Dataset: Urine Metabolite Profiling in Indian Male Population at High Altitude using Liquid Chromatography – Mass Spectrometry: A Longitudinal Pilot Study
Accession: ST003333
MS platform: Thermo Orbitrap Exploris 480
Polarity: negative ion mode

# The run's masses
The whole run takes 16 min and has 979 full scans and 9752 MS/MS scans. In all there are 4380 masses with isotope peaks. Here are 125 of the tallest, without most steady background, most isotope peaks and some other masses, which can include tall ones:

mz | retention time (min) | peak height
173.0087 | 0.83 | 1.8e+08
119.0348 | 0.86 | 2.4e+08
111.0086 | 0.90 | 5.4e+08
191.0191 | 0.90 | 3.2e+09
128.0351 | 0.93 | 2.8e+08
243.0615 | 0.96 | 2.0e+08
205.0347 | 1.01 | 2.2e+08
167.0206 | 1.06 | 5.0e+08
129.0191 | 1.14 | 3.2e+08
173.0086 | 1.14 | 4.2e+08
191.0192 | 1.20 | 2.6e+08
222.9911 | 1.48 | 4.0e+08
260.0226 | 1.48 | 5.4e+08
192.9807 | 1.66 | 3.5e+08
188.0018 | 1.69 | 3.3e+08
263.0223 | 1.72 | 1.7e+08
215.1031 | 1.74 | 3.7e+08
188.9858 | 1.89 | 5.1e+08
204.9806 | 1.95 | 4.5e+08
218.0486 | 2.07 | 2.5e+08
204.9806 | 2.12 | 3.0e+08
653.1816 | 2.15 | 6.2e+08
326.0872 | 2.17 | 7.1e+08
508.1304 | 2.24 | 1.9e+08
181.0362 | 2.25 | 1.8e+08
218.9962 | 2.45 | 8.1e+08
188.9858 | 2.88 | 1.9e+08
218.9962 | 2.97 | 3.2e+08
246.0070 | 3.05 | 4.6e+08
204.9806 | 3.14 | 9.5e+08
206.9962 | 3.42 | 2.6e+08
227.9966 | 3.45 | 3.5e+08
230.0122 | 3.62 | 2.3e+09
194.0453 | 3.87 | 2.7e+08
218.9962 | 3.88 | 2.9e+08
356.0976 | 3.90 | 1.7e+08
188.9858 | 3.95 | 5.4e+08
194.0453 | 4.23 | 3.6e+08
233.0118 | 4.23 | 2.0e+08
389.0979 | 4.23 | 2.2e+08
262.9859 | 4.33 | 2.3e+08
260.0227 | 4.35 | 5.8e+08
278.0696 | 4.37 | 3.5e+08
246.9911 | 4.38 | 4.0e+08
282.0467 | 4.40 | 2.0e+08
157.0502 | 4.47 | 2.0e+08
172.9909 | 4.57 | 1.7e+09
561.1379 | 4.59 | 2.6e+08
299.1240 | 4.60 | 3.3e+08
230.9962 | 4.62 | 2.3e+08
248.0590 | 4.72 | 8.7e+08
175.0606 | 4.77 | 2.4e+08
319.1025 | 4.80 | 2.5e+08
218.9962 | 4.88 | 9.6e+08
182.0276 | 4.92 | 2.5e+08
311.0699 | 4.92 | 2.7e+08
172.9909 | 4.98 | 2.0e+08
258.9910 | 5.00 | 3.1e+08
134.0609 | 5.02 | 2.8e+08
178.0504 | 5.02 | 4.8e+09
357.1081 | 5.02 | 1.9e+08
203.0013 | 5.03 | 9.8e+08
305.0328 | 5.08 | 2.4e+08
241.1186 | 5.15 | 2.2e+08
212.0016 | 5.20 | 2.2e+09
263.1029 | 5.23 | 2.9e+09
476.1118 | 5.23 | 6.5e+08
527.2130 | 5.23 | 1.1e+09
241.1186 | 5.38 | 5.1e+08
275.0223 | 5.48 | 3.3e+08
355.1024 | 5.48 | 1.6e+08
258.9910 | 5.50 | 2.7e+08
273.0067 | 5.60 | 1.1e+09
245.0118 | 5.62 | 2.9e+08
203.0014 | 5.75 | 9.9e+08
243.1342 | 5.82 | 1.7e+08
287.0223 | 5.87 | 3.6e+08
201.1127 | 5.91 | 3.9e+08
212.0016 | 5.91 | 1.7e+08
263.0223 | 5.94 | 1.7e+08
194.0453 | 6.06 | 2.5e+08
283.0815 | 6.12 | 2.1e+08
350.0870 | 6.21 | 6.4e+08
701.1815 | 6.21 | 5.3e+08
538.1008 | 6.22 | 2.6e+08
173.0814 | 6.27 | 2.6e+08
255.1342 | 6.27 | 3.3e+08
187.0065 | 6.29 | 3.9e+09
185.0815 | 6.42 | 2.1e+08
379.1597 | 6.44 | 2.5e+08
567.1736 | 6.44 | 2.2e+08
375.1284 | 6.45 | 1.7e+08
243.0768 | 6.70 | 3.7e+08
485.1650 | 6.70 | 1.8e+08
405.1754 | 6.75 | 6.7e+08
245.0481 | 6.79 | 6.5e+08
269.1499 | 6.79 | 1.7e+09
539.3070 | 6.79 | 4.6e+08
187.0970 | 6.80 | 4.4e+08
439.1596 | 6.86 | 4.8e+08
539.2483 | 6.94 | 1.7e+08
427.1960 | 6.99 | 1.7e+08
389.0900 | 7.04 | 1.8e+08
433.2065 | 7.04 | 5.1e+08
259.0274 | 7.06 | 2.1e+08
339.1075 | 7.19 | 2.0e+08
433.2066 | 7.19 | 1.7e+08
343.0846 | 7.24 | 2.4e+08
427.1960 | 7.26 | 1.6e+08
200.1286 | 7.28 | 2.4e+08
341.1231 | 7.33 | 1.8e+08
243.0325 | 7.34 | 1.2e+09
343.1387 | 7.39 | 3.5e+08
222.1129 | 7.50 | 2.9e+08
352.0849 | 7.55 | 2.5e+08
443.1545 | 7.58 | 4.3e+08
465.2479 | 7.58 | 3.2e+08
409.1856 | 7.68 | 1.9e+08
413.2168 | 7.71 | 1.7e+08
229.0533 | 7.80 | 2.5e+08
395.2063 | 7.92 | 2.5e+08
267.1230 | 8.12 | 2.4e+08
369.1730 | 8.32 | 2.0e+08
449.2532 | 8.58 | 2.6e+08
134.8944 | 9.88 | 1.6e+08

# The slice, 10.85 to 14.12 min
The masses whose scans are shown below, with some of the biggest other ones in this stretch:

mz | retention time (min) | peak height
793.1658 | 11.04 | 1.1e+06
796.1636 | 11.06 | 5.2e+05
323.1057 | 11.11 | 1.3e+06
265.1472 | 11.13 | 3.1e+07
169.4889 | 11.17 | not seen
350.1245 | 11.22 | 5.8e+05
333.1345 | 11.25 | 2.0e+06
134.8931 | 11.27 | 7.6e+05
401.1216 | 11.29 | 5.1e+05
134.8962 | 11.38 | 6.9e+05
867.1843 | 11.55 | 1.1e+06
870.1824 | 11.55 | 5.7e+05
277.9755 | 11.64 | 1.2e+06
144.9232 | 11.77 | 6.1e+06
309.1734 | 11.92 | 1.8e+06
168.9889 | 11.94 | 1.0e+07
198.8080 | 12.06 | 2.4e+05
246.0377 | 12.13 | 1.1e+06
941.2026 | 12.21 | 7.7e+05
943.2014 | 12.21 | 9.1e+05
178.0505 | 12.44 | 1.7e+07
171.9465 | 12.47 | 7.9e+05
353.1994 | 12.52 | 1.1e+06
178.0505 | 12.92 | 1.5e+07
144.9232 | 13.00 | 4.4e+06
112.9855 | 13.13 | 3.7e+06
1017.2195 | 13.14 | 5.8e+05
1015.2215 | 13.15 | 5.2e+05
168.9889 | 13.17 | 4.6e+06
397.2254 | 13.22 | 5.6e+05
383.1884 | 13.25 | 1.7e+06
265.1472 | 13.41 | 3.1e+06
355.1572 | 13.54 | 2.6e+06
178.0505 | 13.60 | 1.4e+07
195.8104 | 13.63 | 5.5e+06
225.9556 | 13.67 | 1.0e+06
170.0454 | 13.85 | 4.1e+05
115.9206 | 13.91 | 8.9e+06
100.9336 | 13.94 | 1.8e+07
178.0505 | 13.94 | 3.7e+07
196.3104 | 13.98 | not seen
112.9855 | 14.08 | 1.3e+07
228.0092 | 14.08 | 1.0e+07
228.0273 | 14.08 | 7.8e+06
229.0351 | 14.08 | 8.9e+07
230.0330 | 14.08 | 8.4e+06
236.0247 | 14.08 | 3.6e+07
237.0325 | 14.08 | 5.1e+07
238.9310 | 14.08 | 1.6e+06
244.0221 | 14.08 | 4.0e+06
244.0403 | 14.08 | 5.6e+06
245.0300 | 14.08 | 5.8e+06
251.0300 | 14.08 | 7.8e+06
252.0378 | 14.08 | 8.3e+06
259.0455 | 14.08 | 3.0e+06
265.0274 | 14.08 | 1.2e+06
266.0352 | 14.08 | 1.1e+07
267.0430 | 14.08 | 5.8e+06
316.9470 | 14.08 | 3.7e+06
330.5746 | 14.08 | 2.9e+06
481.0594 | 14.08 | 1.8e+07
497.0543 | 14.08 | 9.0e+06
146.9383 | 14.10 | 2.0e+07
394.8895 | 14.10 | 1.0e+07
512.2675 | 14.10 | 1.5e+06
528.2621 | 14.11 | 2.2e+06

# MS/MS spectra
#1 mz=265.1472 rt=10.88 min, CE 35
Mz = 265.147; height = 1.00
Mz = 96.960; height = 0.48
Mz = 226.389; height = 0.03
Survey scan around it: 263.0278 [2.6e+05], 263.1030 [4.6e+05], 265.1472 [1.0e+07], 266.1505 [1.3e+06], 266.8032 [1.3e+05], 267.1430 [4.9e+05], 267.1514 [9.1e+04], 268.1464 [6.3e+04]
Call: Tentatively Dodecyl sulfate, CCCCCCCCCCCCOS(=O)(=O)O or a related isomer (C12H26O4S, [M-H]-). Likely class: Organic sulfuric acids and derivatives. This scan alone may not settle the call.

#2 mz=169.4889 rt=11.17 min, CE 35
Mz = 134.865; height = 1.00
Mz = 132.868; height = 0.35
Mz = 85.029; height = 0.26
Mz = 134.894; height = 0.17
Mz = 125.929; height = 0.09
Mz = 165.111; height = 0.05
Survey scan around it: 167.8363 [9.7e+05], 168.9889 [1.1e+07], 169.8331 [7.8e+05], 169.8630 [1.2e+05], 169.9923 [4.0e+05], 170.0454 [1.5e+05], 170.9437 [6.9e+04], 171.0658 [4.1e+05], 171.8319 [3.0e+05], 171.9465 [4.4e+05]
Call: Reads as inorganic or metal-containing ion.

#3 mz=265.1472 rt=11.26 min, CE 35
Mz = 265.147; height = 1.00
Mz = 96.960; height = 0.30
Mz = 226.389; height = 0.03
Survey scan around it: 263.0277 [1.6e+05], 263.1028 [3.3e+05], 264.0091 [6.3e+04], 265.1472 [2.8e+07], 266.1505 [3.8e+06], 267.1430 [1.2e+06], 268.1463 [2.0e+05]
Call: Tentatively Dodecyl sulfate, CCCCCCCCCCCCOS(=O)(=O)O or a related isomer (C12H26O4S, [M-H]-). Likely class: Organic sulfuric acids and derivatives. This scan alone may not settle the call.

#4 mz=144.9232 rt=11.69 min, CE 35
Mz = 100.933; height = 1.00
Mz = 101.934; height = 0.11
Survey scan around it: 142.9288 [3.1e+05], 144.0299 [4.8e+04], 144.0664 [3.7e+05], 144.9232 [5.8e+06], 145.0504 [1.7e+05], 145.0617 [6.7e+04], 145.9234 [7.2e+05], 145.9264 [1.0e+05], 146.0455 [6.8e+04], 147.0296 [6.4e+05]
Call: Reads as inorganic or metal-containing ion. This scan alone may not settle the call.

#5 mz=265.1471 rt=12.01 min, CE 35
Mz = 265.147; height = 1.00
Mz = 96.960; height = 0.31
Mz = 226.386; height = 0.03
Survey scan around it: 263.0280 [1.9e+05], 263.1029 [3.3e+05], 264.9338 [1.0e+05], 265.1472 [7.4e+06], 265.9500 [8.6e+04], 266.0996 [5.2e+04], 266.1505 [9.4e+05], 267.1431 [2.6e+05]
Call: Dodecyl sulfate, CCCCCCCCCCCCOS(=O)(=O)O or a close isomer (C12H26O4S, [M-H]-). Likely class: Organic sulfuric acids and derivatives.

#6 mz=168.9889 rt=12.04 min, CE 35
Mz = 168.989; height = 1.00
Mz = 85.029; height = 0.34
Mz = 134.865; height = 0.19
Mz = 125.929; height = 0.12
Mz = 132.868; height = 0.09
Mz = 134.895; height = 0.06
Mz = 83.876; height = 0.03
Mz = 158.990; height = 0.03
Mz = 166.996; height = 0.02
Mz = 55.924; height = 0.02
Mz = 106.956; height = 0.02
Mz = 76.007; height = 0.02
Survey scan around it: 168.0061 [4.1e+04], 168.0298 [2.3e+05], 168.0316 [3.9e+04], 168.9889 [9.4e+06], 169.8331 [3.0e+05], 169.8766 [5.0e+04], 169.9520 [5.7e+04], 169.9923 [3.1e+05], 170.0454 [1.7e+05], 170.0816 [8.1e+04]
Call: Reads as inorganic or metal-containing ion. This scan alone may not settle the call.

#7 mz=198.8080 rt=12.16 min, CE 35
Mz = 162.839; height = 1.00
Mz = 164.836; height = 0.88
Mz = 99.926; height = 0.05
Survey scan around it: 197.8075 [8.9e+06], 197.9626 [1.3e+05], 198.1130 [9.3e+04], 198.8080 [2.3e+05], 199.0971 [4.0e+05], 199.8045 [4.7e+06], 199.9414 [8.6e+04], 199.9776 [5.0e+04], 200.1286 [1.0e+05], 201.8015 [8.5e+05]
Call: Reads as inorganic or metal-containing ion. The spectrum may be mixed.

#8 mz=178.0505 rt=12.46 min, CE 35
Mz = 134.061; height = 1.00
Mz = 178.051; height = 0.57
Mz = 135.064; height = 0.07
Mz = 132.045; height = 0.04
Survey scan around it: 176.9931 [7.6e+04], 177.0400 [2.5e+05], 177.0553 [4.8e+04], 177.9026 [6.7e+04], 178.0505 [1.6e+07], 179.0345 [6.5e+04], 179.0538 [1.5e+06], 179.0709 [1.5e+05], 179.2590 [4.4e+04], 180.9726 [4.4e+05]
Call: Mass differences fit CO2 to 134.061. Assigned product ions: 134.061 C8H8NO-, 132.045 C8H6NO-. Tentatively Hippuric acid, O=C(O)CNC(=O)c1ccccc1 (C9H9NO3, [M-H]-).
Possible structures for C9H9NO3 [M-H]- (probability):
0.69 Hippuric acid, O=C(O)CNC(=O)c1ccccc1
0.31 none of these

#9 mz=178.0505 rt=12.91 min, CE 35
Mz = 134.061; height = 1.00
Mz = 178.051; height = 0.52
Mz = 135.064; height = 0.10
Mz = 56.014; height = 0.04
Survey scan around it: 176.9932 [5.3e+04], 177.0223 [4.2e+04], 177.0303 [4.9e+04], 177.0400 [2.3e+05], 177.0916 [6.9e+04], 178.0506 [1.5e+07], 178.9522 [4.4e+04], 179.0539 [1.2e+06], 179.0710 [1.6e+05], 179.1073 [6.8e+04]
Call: Mass differences fit CO2 to 134.061. Peaks explained: 134.061 C8H8NO-, 56.014 C2H2NO-. Tentatively Hippuric acid, O=C(O)CNC(=O)c1ccccc1 (C9H9NO3, [M-H]-).
Possible structures for C9H9NO3 [M-H]- (probability):
0.69 Hippuric acid, O=C(O)CNC(=O)c1ccccc1
0.31 none of these

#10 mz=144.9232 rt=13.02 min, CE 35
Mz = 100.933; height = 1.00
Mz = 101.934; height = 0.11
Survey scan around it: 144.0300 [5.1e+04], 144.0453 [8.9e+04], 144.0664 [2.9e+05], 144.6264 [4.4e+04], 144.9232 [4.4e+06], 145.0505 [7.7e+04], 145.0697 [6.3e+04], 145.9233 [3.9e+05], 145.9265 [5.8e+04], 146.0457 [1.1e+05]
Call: Reads as inorganic or metal-containing ion.

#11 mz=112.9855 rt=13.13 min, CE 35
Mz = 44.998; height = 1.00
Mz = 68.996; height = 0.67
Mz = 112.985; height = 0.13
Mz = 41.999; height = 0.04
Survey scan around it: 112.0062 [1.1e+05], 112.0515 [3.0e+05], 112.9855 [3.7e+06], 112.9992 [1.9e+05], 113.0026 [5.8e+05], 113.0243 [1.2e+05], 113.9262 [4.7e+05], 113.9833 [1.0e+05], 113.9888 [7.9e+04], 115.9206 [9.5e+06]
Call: Mass differences fit CO2 to 68.996. Composition C2F3O2-; not identified further. Much of the strong signal is not assigned to this ion.

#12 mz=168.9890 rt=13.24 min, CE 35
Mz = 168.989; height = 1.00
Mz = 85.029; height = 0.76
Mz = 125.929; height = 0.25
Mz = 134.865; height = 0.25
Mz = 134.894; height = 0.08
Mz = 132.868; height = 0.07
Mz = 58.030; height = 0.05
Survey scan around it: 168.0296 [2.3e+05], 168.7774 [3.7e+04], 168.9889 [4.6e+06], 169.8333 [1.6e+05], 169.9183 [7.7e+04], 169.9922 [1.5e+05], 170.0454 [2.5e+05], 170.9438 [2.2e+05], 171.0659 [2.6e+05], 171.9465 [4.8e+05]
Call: Reads as inorganic or metal-containing ion. This scan alone may not settle the call.

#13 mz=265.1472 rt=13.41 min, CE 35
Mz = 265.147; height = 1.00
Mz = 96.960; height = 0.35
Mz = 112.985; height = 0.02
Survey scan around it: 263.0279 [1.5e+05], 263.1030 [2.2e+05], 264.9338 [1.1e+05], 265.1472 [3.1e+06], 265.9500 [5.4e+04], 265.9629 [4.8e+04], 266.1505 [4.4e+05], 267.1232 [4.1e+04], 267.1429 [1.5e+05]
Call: Likely Dodecyl sulfate, CCCCCCCCCCCCOS(=O)(=O)O or a close isomer (C12H26O4S, [M-H]-). Likely class: Organic sulfuric acids and derivatives.

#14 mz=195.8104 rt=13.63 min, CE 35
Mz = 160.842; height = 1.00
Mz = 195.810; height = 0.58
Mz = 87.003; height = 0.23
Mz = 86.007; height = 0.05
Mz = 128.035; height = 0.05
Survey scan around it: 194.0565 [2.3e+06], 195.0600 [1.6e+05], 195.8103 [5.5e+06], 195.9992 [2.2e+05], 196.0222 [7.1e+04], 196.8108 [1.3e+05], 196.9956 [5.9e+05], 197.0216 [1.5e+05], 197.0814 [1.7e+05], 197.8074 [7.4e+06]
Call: Reads as inorganic or metal-containing ion. This scan alone may not settle the call.

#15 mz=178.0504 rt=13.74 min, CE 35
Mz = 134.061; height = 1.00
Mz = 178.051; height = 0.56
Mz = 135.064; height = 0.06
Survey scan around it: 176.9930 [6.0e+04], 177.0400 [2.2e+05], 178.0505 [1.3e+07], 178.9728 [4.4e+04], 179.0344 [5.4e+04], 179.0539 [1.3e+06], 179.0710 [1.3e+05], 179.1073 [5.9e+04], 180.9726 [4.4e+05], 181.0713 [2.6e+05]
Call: Mass differences fit CO2 to 134.061. Tentatively Hippuric acid, O=C(O)CNC(=O)c1ccccc1 (C9H9NO3, [M-H]-).
Possible structures for C9H9NO3 [M-H]- (probability):
0.69 Hippuric acid, O=C(O)CNC(=O)c1ccccc1
0.31 none of these

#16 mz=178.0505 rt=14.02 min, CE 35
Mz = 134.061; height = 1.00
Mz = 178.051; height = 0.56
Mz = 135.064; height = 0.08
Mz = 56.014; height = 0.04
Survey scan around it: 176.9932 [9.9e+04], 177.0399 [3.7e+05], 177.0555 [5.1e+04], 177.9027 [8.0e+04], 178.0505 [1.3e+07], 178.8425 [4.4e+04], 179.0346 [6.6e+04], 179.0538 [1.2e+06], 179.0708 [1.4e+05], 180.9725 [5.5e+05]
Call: Mass differences fit CO2 to 134.061. Fragment formulas: 134.061 C8H8NO-, 56.014 C2H2NO-. Tentatively Hippuric acid, O=C(O)CNC(=O)c1ccccc1 (C9H9NO3, [M-H]-).
Possible structures for C9H9NO3 [M-H]- (probability):
0.69 Hippuric acid, O=C(O)CNC(=O)c1ccccc1
0.31 none of these

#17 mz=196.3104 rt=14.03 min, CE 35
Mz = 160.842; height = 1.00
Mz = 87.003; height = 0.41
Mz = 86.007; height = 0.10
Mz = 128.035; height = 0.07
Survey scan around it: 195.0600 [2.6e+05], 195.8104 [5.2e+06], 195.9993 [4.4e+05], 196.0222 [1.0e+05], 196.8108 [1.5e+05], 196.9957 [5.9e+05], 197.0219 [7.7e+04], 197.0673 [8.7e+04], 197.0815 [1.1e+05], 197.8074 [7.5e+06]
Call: Reads as inorganic or metal-containing ion. This scan alone may not settle the call.

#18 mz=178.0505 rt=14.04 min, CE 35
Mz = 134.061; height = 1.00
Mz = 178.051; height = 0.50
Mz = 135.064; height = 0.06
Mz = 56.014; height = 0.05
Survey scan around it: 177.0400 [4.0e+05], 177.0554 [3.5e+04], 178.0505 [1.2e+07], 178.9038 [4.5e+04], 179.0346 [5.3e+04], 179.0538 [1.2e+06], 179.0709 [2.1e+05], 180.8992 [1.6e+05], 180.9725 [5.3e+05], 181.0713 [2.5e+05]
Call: Mass differences fit CO2 to 134.061. Fragment formulas: 134.061 C8H8NO-, 56.014 C2H2NO-. Tentatively Hippuric acid, O=C(O)CNC(=O)c1ccccc1 (C9H9NO3, [M-H]-).
Possible structures for C9H9NO3 [M-H]- (probability):
0.69 Hippuric acid, O=C(O)CNC(=O)c1ccccc1
0.31 none of these

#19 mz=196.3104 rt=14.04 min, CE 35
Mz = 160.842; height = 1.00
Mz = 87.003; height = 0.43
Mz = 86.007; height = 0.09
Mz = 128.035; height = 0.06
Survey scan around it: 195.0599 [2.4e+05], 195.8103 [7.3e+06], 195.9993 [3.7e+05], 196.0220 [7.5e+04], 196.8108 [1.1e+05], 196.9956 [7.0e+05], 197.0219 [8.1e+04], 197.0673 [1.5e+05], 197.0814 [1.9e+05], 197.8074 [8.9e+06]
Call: Reads as inorganic or metal-containing ion. This scan alone may not settle the call.

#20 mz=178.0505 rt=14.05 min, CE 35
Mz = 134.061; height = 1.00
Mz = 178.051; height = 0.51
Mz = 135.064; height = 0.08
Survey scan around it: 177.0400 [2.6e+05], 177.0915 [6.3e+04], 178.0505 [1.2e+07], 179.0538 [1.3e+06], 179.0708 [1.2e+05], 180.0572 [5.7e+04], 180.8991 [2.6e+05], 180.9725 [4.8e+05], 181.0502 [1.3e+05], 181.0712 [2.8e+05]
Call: Mass differences fit CO2 to 134.061. Tentatively Hippuric acid, O=C(O)CNC(=O)c1ccccc1 (C9H9NO3, [M-H]-).
Possible structures for C9H9NO3 [M-H]- (probability):
0.69 Hippuric acid, O=C(O)CNC(=O)c1ccccc1
0.31 none of these

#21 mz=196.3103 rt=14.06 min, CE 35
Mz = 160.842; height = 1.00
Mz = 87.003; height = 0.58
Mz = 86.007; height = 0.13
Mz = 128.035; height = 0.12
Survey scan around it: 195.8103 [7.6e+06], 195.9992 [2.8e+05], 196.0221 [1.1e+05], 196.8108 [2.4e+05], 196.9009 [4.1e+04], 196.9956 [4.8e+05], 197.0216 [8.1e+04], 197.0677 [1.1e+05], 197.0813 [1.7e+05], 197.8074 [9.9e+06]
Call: Reads as inorganic or metal-containing ion. This scan alone may not settle the call.

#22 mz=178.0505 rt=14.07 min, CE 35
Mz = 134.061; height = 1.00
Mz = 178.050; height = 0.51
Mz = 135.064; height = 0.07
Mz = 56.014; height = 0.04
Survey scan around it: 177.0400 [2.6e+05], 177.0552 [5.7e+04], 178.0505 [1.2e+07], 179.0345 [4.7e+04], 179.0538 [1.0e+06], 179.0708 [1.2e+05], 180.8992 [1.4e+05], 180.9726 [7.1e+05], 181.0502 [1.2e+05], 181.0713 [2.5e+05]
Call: Mass differences fit CO2 to 134.061. Tentatively Hippuric acid, O=C(O)CNC(=O)c1ccccc1 (C9H9NO3, [M-H]-).
Possible structures for C9H9NO3 [M-H]- (probability):
0.69 Hippuric acid, O=C(O)CNC(=O)c1ccccc1
0.31 none of these

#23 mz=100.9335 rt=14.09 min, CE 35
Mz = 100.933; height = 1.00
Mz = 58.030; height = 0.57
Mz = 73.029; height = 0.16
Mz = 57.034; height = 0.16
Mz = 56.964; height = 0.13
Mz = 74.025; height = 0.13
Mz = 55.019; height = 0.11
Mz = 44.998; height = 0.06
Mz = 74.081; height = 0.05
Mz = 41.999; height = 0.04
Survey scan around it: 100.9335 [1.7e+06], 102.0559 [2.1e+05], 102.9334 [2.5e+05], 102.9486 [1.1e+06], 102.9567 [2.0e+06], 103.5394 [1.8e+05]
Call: No annotation.

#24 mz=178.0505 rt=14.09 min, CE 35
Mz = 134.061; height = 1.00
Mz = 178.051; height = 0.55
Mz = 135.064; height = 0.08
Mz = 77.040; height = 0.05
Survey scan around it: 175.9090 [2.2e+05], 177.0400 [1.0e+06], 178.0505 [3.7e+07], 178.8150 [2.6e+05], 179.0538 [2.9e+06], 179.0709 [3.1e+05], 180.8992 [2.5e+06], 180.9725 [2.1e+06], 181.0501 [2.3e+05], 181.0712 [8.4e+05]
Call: Mass differences fit CO2 to 134.061. Fragments: 134.061 C8H8NO-, 77.040 C6H5-. Tentatively Hippuric acid, O=C(O)CNC(=O)c1ccccc1 (C9H9NO3, [M-H]-).
Possible structures for C9H9NO3 [M-H]- (probability):
0.69 Hippuric acid, O=C(O)CNC(=O)c1ccccc1
0.31 none of these

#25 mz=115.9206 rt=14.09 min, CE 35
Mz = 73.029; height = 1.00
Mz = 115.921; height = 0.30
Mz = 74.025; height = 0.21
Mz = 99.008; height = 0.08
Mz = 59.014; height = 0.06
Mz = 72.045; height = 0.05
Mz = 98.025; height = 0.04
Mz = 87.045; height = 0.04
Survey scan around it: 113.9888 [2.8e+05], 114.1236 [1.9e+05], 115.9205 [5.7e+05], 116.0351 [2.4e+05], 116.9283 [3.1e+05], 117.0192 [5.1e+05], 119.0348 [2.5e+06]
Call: Unknown.

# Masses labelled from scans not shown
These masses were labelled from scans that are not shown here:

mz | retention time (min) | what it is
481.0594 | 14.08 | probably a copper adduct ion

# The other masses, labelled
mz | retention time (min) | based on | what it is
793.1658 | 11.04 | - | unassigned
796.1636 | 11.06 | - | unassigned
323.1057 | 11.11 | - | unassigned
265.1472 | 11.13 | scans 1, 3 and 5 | Dodecyl sulfate or an isomer, C12H26O4S [M-H]-, usually a lab contaminant
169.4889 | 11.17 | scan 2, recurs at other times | probably an inorganic or metal-containing ion (not in the survey scan, so doubtful) (perhaps background, or a peak's tail)
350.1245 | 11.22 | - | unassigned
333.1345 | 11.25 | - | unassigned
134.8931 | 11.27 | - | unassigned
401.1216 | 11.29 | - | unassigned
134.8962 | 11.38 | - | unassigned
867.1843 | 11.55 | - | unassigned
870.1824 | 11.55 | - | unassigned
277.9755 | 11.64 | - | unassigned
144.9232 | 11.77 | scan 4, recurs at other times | probably an inorganic or metal-containing ion (perhaps background, or a peak's tail)
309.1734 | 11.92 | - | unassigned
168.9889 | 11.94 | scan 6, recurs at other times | probably an inorganic or metal-containing ion (perhaps background, or a peak's tail)
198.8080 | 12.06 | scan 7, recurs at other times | probably an inorganic or metal-containing ion (perhaps background, or a peak's tail)
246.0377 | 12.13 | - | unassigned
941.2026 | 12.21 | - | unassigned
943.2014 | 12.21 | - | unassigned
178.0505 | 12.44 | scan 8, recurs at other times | tentatively Hippuric acid, C9H9NO3 [M-H]- (perhaps background, or a peak's tail)
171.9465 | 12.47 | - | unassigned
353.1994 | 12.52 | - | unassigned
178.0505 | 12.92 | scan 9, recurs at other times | tentatively Hippuric acid, C9H9NO3 [M-H]- (perhaps background, or a peak's tail)
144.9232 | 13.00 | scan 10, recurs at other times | probably an inorganic or metal-containing ion (perhaps background, or a peak's tail)
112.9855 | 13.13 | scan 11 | probably C2F3O2- (the spectrum may be mixed)
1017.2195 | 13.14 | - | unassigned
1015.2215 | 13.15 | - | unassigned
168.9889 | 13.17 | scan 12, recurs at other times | probably an inorganic or metal-containing ion (perhaps background, or a peak's tail)
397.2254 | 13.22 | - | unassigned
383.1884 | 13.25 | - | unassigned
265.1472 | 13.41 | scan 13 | likely Dodecyl sulfate or an isomer, C12H26O4S [M-H]-, usually a lab contaminant
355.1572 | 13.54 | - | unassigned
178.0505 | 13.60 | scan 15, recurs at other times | tentatively Hippuric acid, C9H9NO3 [M-H]- (perhaps background, or a peak's tail)
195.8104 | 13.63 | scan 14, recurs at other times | probably an inorganic or metal-containing ion (perhaps background, or a peak's tail)
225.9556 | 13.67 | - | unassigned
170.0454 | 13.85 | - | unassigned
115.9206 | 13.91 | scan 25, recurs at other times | unassigned (perhaps background, or a peak's tail)
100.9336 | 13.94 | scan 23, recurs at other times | unassigned (perhaps background, or a peak's tail)
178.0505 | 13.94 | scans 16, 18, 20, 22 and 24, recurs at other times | tentatively Hippuric acid, C9H9NO3 [M-H]- (perhaps background, or a peak's tail)
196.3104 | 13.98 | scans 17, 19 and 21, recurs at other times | probably an inorganic or metal-containing ion (not in the survey scan, so doubtful) (perhaps background, or a peak's tail)
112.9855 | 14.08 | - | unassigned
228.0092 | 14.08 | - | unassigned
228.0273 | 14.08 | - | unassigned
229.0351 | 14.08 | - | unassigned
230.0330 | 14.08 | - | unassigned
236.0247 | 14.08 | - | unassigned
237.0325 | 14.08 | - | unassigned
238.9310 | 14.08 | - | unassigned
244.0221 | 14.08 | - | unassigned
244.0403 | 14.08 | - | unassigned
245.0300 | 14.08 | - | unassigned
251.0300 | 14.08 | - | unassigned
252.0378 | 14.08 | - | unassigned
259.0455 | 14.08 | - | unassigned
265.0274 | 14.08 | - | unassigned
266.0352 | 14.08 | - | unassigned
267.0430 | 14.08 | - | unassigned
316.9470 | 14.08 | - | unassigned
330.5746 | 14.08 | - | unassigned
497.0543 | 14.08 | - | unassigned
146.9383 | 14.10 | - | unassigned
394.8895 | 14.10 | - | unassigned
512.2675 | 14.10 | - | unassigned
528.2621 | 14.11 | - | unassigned